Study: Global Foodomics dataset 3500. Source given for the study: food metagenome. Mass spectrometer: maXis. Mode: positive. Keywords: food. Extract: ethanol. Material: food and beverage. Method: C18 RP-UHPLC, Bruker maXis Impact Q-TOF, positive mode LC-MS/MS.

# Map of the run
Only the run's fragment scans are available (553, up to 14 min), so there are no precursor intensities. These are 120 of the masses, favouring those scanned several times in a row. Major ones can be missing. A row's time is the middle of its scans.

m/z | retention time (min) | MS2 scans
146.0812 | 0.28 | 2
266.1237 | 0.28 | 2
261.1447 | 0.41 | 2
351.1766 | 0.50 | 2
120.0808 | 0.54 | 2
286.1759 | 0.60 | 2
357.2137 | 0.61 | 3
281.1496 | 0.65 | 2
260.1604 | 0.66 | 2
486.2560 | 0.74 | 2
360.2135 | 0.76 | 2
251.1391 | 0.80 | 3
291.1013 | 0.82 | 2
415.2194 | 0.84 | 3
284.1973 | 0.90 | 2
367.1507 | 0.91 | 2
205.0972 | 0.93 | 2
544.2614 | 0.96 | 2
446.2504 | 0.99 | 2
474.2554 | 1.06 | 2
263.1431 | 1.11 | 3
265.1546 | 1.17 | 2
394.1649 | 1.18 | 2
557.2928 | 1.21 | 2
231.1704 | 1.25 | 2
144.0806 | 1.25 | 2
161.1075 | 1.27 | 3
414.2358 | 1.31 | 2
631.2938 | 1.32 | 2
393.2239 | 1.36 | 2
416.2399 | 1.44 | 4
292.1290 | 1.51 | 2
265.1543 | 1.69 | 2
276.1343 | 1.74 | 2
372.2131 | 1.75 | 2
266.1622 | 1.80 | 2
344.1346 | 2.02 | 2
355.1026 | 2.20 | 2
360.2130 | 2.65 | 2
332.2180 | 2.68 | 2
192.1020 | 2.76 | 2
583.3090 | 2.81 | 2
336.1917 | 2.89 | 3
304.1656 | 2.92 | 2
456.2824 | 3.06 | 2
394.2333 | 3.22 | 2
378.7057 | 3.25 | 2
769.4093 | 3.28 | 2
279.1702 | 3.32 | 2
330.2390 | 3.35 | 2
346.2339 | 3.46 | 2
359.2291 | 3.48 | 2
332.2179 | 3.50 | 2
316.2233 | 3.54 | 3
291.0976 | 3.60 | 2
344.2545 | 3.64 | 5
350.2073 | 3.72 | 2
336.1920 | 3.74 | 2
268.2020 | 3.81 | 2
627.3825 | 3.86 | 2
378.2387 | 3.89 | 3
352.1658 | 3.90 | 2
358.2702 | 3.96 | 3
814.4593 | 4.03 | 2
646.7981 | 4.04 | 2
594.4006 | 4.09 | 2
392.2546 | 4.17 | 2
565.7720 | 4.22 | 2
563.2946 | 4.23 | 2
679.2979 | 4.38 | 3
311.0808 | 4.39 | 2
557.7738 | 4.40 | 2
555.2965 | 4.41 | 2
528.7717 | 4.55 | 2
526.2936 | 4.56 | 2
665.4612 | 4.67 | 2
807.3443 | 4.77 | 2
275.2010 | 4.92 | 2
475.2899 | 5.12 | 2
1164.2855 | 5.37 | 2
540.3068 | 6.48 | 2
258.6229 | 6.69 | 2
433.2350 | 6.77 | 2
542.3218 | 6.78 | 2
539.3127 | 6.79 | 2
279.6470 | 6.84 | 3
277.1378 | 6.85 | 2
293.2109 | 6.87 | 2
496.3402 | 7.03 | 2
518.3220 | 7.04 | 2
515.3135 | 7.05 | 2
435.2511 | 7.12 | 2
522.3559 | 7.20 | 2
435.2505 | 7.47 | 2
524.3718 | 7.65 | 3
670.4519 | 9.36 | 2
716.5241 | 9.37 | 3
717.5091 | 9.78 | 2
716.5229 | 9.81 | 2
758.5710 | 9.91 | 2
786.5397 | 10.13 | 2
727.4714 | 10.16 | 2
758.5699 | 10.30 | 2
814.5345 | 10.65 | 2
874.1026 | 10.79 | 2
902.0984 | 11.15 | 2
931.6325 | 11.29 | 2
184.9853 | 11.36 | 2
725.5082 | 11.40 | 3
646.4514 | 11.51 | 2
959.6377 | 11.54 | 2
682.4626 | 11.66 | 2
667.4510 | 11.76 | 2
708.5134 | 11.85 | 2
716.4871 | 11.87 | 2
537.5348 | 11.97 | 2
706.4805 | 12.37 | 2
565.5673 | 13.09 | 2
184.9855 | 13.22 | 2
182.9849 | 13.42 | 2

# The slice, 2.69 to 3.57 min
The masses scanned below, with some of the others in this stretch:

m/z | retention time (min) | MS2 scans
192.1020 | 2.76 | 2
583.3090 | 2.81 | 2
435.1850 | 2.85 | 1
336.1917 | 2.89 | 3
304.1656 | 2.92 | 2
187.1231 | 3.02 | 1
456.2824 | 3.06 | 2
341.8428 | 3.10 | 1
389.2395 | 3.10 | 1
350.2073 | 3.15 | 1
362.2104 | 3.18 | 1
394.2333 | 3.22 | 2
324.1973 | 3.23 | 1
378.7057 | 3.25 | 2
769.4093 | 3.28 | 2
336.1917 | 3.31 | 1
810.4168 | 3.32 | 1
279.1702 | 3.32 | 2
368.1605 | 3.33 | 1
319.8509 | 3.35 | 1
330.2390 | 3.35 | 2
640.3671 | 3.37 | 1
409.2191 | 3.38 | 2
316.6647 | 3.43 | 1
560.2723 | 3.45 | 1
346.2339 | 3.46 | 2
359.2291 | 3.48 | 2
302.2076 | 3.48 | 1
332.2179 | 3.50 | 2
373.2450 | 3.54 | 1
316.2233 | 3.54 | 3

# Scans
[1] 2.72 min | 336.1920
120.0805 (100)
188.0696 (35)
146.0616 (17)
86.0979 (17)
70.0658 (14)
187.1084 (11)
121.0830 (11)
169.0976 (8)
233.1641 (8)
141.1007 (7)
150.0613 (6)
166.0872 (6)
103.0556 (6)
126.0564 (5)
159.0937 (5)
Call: Ion C17H26N3O4+, likely [M+H]+ of C17H25N3O4; structure open. Estimated probability 0.90.
Assigned peaks:
- 233.1641 C14H21N2O+
- 188.0696 C11H10NO2+
- 187.1084 C8H15N2O3+
- 169.0976 C8H13N2O2+
- 120.0805 C8H10N+
- 70.0658 C4H8N+
Candidates for C17H25N3O4 [M+H]+, with the chance of each:
- 0.11 Phe-Leu-Gly, CC(C)CC(NC(=O)C(N)Cc1ccccc1)C(=O)NCC(=O)O
- 0.10 Phe-Ile-Gly, CCC(C)C(NC(=O)C(N)Cc1ccccc1)C(=O)NCC(=O)O
- 0.79 something else

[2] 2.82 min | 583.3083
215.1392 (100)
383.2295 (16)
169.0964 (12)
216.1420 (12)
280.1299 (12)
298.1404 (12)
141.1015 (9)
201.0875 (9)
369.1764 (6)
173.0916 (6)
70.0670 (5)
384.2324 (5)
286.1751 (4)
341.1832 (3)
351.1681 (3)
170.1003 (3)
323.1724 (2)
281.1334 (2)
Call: Ion C26H43N6O9+, likely [M+H]+ of C26H42N6O9; structure open. Estimated probability 0.81. Class: Polypeptides.
Assigned peaks:
- 383.2295 C18H31N4O5+
- 369.1764 C16H25N4O6+
- 298.1404 C13H20N3O5+
- 280.1299 C13H18N3O4+
- 215.1392 C10H19N2O3+
- 173.0916 C7H13N2O3+
- 169.0964 C8H13N2O2+
- 141.1015 C7H13N2O+

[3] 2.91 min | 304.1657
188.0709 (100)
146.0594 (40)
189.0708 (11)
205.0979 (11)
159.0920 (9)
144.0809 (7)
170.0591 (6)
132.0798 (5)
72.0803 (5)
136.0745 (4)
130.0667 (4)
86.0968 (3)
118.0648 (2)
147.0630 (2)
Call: [M+H]+ of C16H21N3O3; a weak lead is Val-trp, CC(C)C(N)C(=O)NC(Cc1c[nH]c2ccccc12)C(=O)O or something close to it. Estimated probability 0.63. Class: Carboxylic acids and derivatives.
Assigned peaks:
- 205.0979 C11H13N2O2+ (loss of C5H9NO)
- 189.0708 C15H9+
- 188.0709 C11H10NO2+
- 170.0591 C11H8NO+
- 159.0920 C10H11N2+
- 146.0594 C9H8NO+
- 144.0809 C10H10N+
- 132.0798 C9H10N+
- 72.0803 C4H10N+

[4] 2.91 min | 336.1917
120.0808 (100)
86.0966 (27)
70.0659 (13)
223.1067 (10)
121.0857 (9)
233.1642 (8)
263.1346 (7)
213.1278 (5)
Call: Ion C17H26N3O4+, likely [M+H]+ of C17H25N3O4; structure open. Estimated probability 0.96.
Assigned peaks:
- 233.1642 C14H21N2O+
- 223.1067 C11H15N2O3+
- 213.1278 C15H17O+
- 120.0808 C8H10N+
- 86.0966 C5H12N+
- 70.0659 C4H8N+
Candidates for C17H25N3O4 [M+H]+, with the chance of each:
- 0.11 Phe-Leu-Gly, CC(C)CC(NC(=O)C(N)Cc1ccccc1)C(=O)NCC(=O)O
- 0.10 Phe-Ile-Gly, CCC(C)C(NC(=O)C(N)Cc1ccccc1)C(=O)NCC(=O)O
- 0.79 something else

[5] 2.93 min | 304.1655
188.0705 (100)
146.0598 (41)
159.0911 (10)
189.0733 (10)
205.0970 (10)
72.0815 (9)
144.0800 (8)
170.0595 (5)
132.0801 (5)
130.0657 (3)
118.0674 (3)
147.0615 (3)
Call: [M+H]+ of C16H21N3O3; a weak lead is Val-trp, CC(C)C(N)C(=O)NC(Cc1c[nH]c2ccccc12)C(=O)O or something close to it. Estimated probability 0.63. Class: Carboxylic acids and derivatives.
Assigned peaks:
- 205.0970 C11H13N2O2+ (loss of C5H9NO)
- 188.0705 C11H10NO2+
- 170.0595 C11H8NO+
- 159.0911 C10H11N2+
- 146.0598 C9H8NO+
- 144.0800 C10H10N+
- 132.0801 C9H10N+
- 72.0815 C4H10N+

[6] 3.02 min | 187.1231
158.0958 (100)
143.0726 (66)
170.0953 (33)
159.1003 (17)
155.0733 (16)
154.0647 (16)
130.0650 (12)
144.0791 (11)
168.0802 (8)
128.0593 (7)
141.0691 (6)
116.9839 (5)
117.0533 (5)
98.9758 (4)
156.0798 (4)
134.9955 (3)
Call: [M+H]+ of C12H14N2; best candidate, uncertain: Tetrahydroharman, CC1NCCc2c1[nH]c1ccccc21. Estimated probability 0.62.
Assigned peaks:
- 158.0958 C11H12N+ (loss of CH3N)
- 155.0733 C11H9N+•
- 143.0726 C10H9N+•
- 141.0691 C11H9+ (loss of CH6N2)
- 130.0650 C9H8N+ (loss of C3H7N)
Candidates for C12H14N2 [M+H]+, with the chance of each:
- 0.62 Tetrahydroharman, CC1NCCc2c1[nH]c1ccccc21
- 0.06 1-methyl-2,3,4,5-tetrahydro-1H-pyrido[4,3-b]indole, CC1NCCc2[nH]c3ccccc3c21
- 0.32 something else

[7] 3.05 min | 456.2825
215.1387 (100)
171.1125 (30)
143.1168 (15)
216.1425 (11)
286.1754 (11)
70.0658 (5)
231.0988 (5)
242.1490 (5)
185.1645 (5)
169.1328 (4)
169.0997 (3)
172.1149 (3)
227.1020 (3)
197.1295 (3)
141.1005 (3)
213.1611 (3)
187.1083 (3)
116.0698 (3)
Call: [M+H]+ of C21H37N5O6; a weak lead is CC(N)C(=O)NC(C)C(=O)N1CCCC1C(=O)NC(C(=O)NC(C(=O)O)C(C)C)C(C)C or something close to it. Estimated probability 0.50. Class: Polypeptides.
Assigned peaks:
- 286.1754 C13H24N3O4+
- 242.1490 C11H20N3O3+
- 215.1387 C10H19N2O3+
- 185.1645 C10H21N2O+
- 171.1125 C8H15N2O2+
- 70.0658 C4H8N+

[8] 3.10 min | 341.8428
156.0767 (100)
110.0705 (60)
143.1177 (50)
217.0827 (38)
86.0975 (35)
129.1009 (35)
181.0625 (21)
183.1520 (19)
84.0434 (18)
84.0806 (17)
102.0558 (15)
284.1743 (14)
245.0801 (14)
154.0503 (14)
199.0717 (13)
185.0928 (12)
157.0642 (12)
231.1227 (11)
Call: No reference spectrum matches. No confident formula. By mass alone: 84.0806 C5H10N+.

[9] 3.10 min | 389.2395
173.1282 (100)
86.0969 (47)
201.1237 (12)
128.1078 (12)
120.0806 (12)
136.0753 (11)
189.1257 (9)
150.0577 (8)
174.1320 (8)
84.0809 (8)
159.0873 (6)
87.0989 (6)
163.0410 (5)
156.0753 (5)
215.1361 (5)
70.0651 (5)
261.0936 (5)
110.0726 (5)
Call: Ion formula probably C17H33N4O6+. Estimated probability 0.69.
Assigned peaks:
- 201.1237 C9H17N2O3+
- 173.1282 C8H17N2O2+
- 159.0873 C5H11N4O2+
- 136.0753 C8H10NO+
- 128.1078 C7H14NO+
- 120.0806 C8H10N+
- 86.0969 C5H12N+
- 84.0809 C5H10N+
- 70.0651 C4H8N+

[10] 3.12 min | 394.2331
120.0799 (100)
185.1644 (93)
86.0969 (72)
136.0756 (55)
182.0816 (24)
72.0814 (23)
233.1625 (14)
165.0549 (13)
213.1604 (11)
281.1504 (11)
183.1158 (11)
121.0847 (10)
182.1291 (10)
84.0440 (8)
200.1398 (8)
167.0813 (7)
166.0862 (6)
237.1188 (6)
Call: [M+H]+ of C20H31N3O5; a weak lead is Val-Ile-Tyr, CCC(C)C(NC(=O)C(N)C(C)C)C(=O)NC(Cc1ccc(O)cc1)C(=O)O or something close to it. Estimated probability 0.52. Class: Polypeptides.
Assigned peaks:
- 281.1504 C14H21N2O4+
- 213.1604 C11H21N2O2+
- 200.1398 C9H18N3O2+
- 185.1644 C10H21N2O+
- 183.1158 C14H15+
- 182.1291 C9H16N3O+
- 182.0816 C9H12NO3+
- 167.0813 C8H11N2O2+
- 166.0862 C9H12NO2+
- 165.0549 C9H9O3+
- 136.0756 C8H10NO+
- 120.0799 C8H10N+
- 86.0969 C5H12N+
- 84.0440 C4H6NO+
- 72.0814 C4H10N+

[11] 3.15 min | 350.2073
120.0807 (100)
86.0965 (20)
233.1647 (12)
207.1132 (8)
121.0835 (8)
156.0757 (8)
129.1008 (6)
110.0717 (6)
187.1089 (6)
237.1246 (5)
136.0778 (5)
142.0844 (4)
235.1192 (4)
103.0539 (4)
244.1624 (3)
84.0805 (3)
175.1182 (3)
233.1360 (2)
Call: Ion C18H28N3O4+, likely [M+H]+ of C18H27N3O4; structure open. Estimated probability 0.95.
Assigned peaks:
- 233.1647 C14H21N2O+
- 207.1132 C11H15N2O2+
- 120.0807 C8H10N+
- 110.0717 C5H8N3+
- 86.0965 C5H12N+
Candidates for C18H27N3O4 [M+H]+, with the chance of each:
- 0.14 Phe-Leu-Ala, CC(C)CC(NC(=O)C(N)Cc1ccccc1)C(=O)NC(C)C(=O)O
- 0.07 Phe-Ala-Ile, CCC(C)C(NC(=O)C(C)NC(=O)C(N)Cc1ccccc1)C(=O)O
- 0.06 Phe-Ile-Ala, CCC(C)C(NC(=O)C(N)Cc1ccccc1)C(=O)NC(C)C(=O)O
- 0.73 something else

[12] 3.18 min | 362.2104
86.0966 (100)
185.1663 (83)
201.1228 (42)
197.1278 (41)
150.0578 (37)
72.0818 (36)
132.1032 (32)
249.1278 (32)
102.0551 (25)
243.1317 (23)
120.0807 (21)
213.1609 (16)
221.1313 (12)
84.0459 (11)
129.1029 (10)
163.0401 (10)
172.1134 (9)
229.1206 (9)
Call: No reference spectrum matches. No confident formula. By mass alone: 120.0807 C8H10N+, 102.0551 C4H8NO2+, 86.0966 C5H12N+.

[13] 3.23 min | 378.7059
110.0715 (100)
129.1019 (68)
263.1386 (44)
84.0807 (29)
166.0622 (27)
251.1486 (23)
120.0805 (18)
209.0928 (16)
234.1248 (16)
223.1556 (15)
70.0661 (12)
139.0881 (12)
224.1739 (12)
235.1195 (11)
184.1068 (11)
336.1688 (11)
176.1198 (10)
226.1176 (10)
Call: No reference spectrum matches. No confident formula. By mass alone: 129.1019 C6H13N2O+, 120.0805 C8H10N+, 110.0715 C5H8N3+, 84.0807 C5H10N+.

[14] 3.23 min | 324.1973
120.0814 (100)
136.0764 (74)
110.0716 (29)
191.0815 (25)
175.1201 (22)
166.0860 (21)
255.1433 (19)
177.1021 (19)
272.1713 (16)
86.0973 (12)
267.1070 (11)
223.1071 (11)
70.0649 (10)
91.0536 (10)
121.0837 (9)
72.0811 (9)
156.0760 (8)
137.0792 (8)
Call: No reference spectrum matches. No confident formula. By mass alone: 91.0536 C7H7+, 72.0811 C4H10N+, 70.0649 C4H8N+.

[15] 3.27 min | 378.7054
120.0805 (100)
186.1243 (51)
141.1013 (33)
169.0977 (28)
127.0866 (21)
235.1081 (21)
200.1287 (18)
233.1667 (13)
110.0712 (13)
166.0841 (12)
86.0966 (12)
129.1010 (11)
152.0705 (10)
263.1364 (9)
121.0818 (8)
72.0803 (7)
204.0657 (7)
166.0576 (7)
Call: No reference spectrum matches. No confident formula. By mass alone: 152.0705 C8H10NO2+, 127.0866 C6H11N2O+, 120.0805 C8H10N+, 110.0712 C5H8N3+, 86.0966 C5H12N+, 72.0803 C4H10N+.

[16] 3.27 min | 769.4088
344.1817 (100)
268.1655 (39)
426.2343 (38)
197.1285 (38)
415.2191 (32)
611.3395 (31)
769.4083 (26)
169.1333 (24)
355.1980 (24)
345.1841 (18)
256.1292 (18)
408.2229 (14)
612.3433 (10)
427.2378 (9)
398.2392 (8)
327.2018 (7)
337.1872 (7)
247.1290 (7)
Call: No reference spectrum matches. No confident formula. By mass alone: 169.1333 C9H17N2O+.

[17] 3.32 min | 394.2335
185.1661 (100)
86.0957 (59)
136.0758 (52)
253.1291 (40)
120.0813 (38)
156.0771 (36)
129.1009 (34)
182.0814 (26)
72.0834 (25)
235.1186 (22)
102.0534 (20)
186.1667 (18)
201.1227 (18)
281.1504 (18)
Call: The ion is C20H32N3O5+.

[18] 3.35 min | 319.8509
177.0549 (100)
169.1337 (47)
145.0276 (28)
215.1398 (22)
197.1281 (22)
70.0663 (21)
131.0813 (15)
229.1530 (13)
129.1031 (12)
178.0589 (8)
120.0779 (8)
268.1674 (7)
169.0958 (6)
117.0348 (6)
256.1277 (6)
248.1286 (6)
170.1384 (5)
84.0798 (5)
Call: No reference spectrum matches. No confident formula.

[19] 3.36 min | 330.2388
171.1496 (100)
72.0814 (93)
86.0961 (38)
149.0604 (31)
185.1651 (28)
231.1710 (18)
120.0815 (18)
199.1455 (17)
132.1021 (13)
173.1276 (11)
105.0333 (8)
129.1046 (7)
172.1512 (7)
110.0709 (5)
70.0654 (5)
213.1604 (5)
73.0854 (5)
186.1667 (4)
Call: Ion C16H32N3O4+, likely [M+H]+ of C16H31N3O4; structure open. Estimated probability 0.95.
Assigned peaks:
- 231.1710 C11H23N2O3+ (loss of C5H9NO)
- 213.1604 C11H21N2O2+
- 185.1651 C10H21N2O+
- 173.1276 C8H17N2O2+
- 171.1496 C9H19N2O+
- 149.0604 C9H9O2+
- 132.1021 C6H14NO2+
- 120.0815 C8H10N+
- 110.0709 C5H8N3+
- 105.0333 C7H5O+
- 86.0961 C5H12N+
- 72.0814 C4H10N+
- 70.0654 C4H8N+
Candidates for C16H31N3O4 [M+H]+, with the chance of each:
- 0.29 Val-Val-Leu, CC(C)CC(NC(=O)C(NC(=O)C(N)C(C)C)C(C)C)C(=O)O
- 0.18 Val-Val-Ile, CCC(C)C(NC(=O)C(NC(=O)C(N)C(C)C)C(C)C)C(=O)O
- 0.53 something else

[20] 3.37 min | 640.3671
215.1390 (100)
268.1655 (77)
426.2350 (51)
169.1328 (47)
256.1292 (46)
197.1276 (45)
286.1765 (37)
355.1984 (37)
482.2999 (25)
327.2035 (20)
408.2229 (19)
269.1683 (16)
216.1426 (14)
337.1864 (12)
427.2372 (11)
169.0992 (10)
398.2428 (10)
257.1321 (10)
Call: Ion C29H50N7O9+, likely [M+H]+ of C29H49N7O9; structure open. Estimated probability 0.79. Class: Polypeptides.
Assigned peaks:
- 426.2350 C19H32N5O6+
- 398.2428 C23H32N3O3+
- 355.1984 C16H27N4O5+
- 327.2035 C15H27N4O4+
- 268.1655 C13H22N3O3+
- 256.1292 C11H18N3O4+
- 215.1390 C10H19N2O3+
- 197.1276 C10H17N2O2+
- 169.1328 C9H17N2O+

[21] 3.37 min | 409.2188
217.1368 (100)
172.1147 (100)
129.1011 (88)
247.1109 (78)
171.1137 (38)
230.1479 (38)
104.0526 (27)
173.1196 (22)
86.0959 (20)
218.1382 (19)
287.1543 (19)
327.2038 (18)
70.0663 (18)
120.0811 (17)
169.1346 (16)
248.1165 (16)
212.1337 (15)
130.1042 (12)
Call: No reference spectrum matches. No confident formula. By mass alone: 120.0811 C8H10N+, 86.0959 C5H12N+.

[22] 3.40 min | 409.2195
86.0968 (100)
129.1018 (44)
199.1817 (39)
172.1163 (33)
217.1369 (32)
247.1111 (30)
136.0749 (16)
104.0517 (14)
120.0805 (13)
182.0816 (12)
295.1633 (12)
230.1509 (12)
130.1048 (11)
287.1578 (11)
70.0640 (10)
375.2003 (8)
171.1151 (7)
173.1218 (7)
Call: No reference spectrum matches. No confident formula. By mass alone: 129.1018 C6H13N2O+, 120.0805 C8H10N+, 86.0968 C5H12N+.

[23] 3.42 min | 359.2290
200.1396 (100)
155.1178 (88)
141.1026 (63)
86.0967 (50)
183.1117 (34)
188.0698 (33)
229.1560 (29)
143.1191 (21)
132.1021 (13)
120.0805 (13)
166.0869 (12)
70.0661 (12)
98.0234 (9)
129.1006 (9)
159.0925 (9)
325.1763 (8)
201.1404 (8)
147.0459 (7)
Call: Ion C16H31N4O5+, likely [M+H]+ of C16H30N4O5; structure open. Estimated probability 0.95. Class: Polypeptides.
Assigned peaks:
- 200.1396 C9H18N3O2+
- 188.0698 C11H10NO2+
- 166.0869 C9H12NO2+
- 159.0925 C10H11N2+
- 155.1178 C8H15N2O+
- 141.1026 C7H13N2O+
- 132.1021 C6H14NO2+
- 120.0805 C8H10N+
- 98.0234 C4H4NO2+
- 86.0967 C5H12N+
- 70.0661 C4H8N+

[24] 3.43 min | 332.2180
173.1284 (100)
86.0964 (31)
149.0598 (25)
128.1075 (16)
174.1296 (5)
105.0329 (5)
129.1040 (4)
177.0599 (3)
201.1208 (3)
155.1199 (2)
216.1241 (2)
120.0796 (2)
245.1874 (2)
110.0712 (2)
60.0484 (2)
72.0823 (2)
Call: Ion C15H30N3O5+, likely [M+H]+ of C15H29N3O5; structure open. Estimated probability 0.97. Class: Carboxylic acids and derivatives.
Assigned peaks:
- 173.1284 C8H17N2O2+
- 149.0598 C9H9O2+
- 128.1075 C7H14NO+
- 105.0329 C7H5O+
- 86.0964 C5H12N+
Candidates for C15H29N3O5 [M+H]+, with the chance of each:
- 0.15 Ser-Leu-Leu, CC(C)CC(NC(=O)C(CC(C)C)NC(=O)C(N)CO)C(=O)O
- 0.05 Ser-Ile-Leu, CCC(C)C(NC(=O)C(N)CO)C(=O)NC(CC(C)C)C(=O)O
- 0.04 Ser-Leu-Ile, CCC(C)C(NC(=O)C(CC(C)C)NC(=O)C(N)CO)C(=O)O
- 0.04 Ser-Ile-Ile, CCC(C)C(NC(=O)C(NC(=O)C(N)CO)C(C)CC)C(=O)O
- 0.72 something else

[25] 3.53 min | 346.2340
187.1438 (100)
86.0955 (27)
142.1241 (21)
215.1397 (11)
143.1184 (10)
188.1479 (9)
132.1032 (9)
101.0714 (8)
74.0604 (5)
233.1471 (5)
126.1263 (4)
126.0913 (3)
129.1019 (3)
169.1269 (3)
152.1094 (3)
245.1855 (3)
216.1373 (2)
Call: Ion C16H32N3O5+, likely [M+H]+ of C16H31N3O5; structure open. Estimated probability 0.98. Class: Polypeptides.
Assigned peaks:
- 215.1397 C10H19N2O3+
- 187.1438 C9H19N2O2+
- 143.1184 C7H15N2O+
- 101.0714 C4H9N2O+
- 86.0955 C5H12N+
- 74.0604 C3H8NO+
Candidates for C16H31N3O5 [M+H]+, with the chance of each:
- 0.10 Thr-Ile-Leu, CCC(C)C(NC(=O)C(N)C(C)O)C(=O)NC(CC(C)C)C(=O)O
- 0.08 Thr-Ile-Ile, CCC(C)C(NC(=O)C(NC(=O)C(N)C(C)O)C(C)CC)C(=O)O
- 0.05 Thr-Leu-Ile, CCC(C)C(NC(=O)C(CC(C)C)NC(=O)C(N)C(C)O)C(=O)O
- 0.04 Thr-Leu-Leu, CC(C)CC(NC(=O)C(CC(C)C)NC(=O)C(N)C(C)O)C(=O)O
- 0.73 something else

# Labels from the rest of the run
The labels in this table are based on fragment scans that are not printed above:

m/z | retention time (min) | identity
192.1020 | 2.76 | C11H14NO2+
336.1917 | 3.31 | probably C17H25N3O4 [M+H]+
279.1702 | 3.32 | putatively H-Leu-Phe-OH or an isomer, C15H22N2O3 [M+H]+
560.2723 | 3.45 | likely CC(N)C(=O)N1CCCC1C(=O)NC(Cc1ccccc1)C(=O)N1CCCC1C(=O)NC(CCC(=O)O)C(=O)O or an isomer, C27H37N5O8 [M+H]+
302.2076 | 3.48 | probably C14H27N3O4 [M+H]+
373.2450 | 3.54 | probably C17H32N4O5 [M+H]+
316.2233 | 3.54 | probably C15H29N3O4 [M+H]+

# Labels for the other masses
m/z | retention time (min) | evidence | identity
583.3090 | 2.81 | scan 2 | probably C26H42N6O9 [M+H]+
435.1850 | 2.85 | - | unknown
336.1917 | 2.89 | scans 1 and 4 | probably C17H25N3O4 [M+H]+
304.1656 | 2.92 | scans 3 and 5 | tentatively Val-trp or an isomer, C16H21N3O3 [M+H]+
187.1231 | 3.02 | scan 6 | tentatively Tetrahydroharman, C12H14N2 [M+H]+
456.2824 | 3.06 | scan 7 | tentatively CC(N)C(=O)NC(C)C(=O)N1CCCC1C(=O)NC(C(=O)NC(C(=O)O)C(C)C)C(C)C or an isomer, C21H37N5O6 [M+H]+
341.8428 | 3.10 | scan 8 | unknown
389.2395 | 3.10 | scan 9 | tentatively C17H33N4O6+
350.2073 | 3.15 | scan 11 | probably C18H27N3O4 [M+H]+
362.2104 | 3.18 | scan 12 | unknown
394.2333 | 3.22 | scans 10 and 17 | tentatively Val-Ile-Tyr or an isomer, C20H31N3O5 [M+H]+
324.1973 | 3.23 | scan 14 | unknown
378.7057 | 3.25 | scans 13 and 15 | unknown
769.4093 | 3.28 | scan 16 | unknown
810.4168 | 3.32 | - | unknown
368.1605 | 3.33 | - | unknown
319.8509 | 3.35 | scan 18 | unknown
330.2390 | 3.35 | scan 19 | probably C16H31N3O4 [M+H]+
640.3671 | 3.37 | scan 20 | probably C29H49N7O9 [M+H]+
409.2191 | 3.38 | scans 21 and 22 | unknown
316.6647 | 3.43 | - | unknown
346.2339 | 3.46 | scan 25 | probably C16H31N3O5 [M+H]+
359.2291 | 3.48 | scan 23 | probably C16H30N4O5 [M+H]+
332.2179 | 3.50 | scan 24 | probably C15H29N3O5 [M+H]+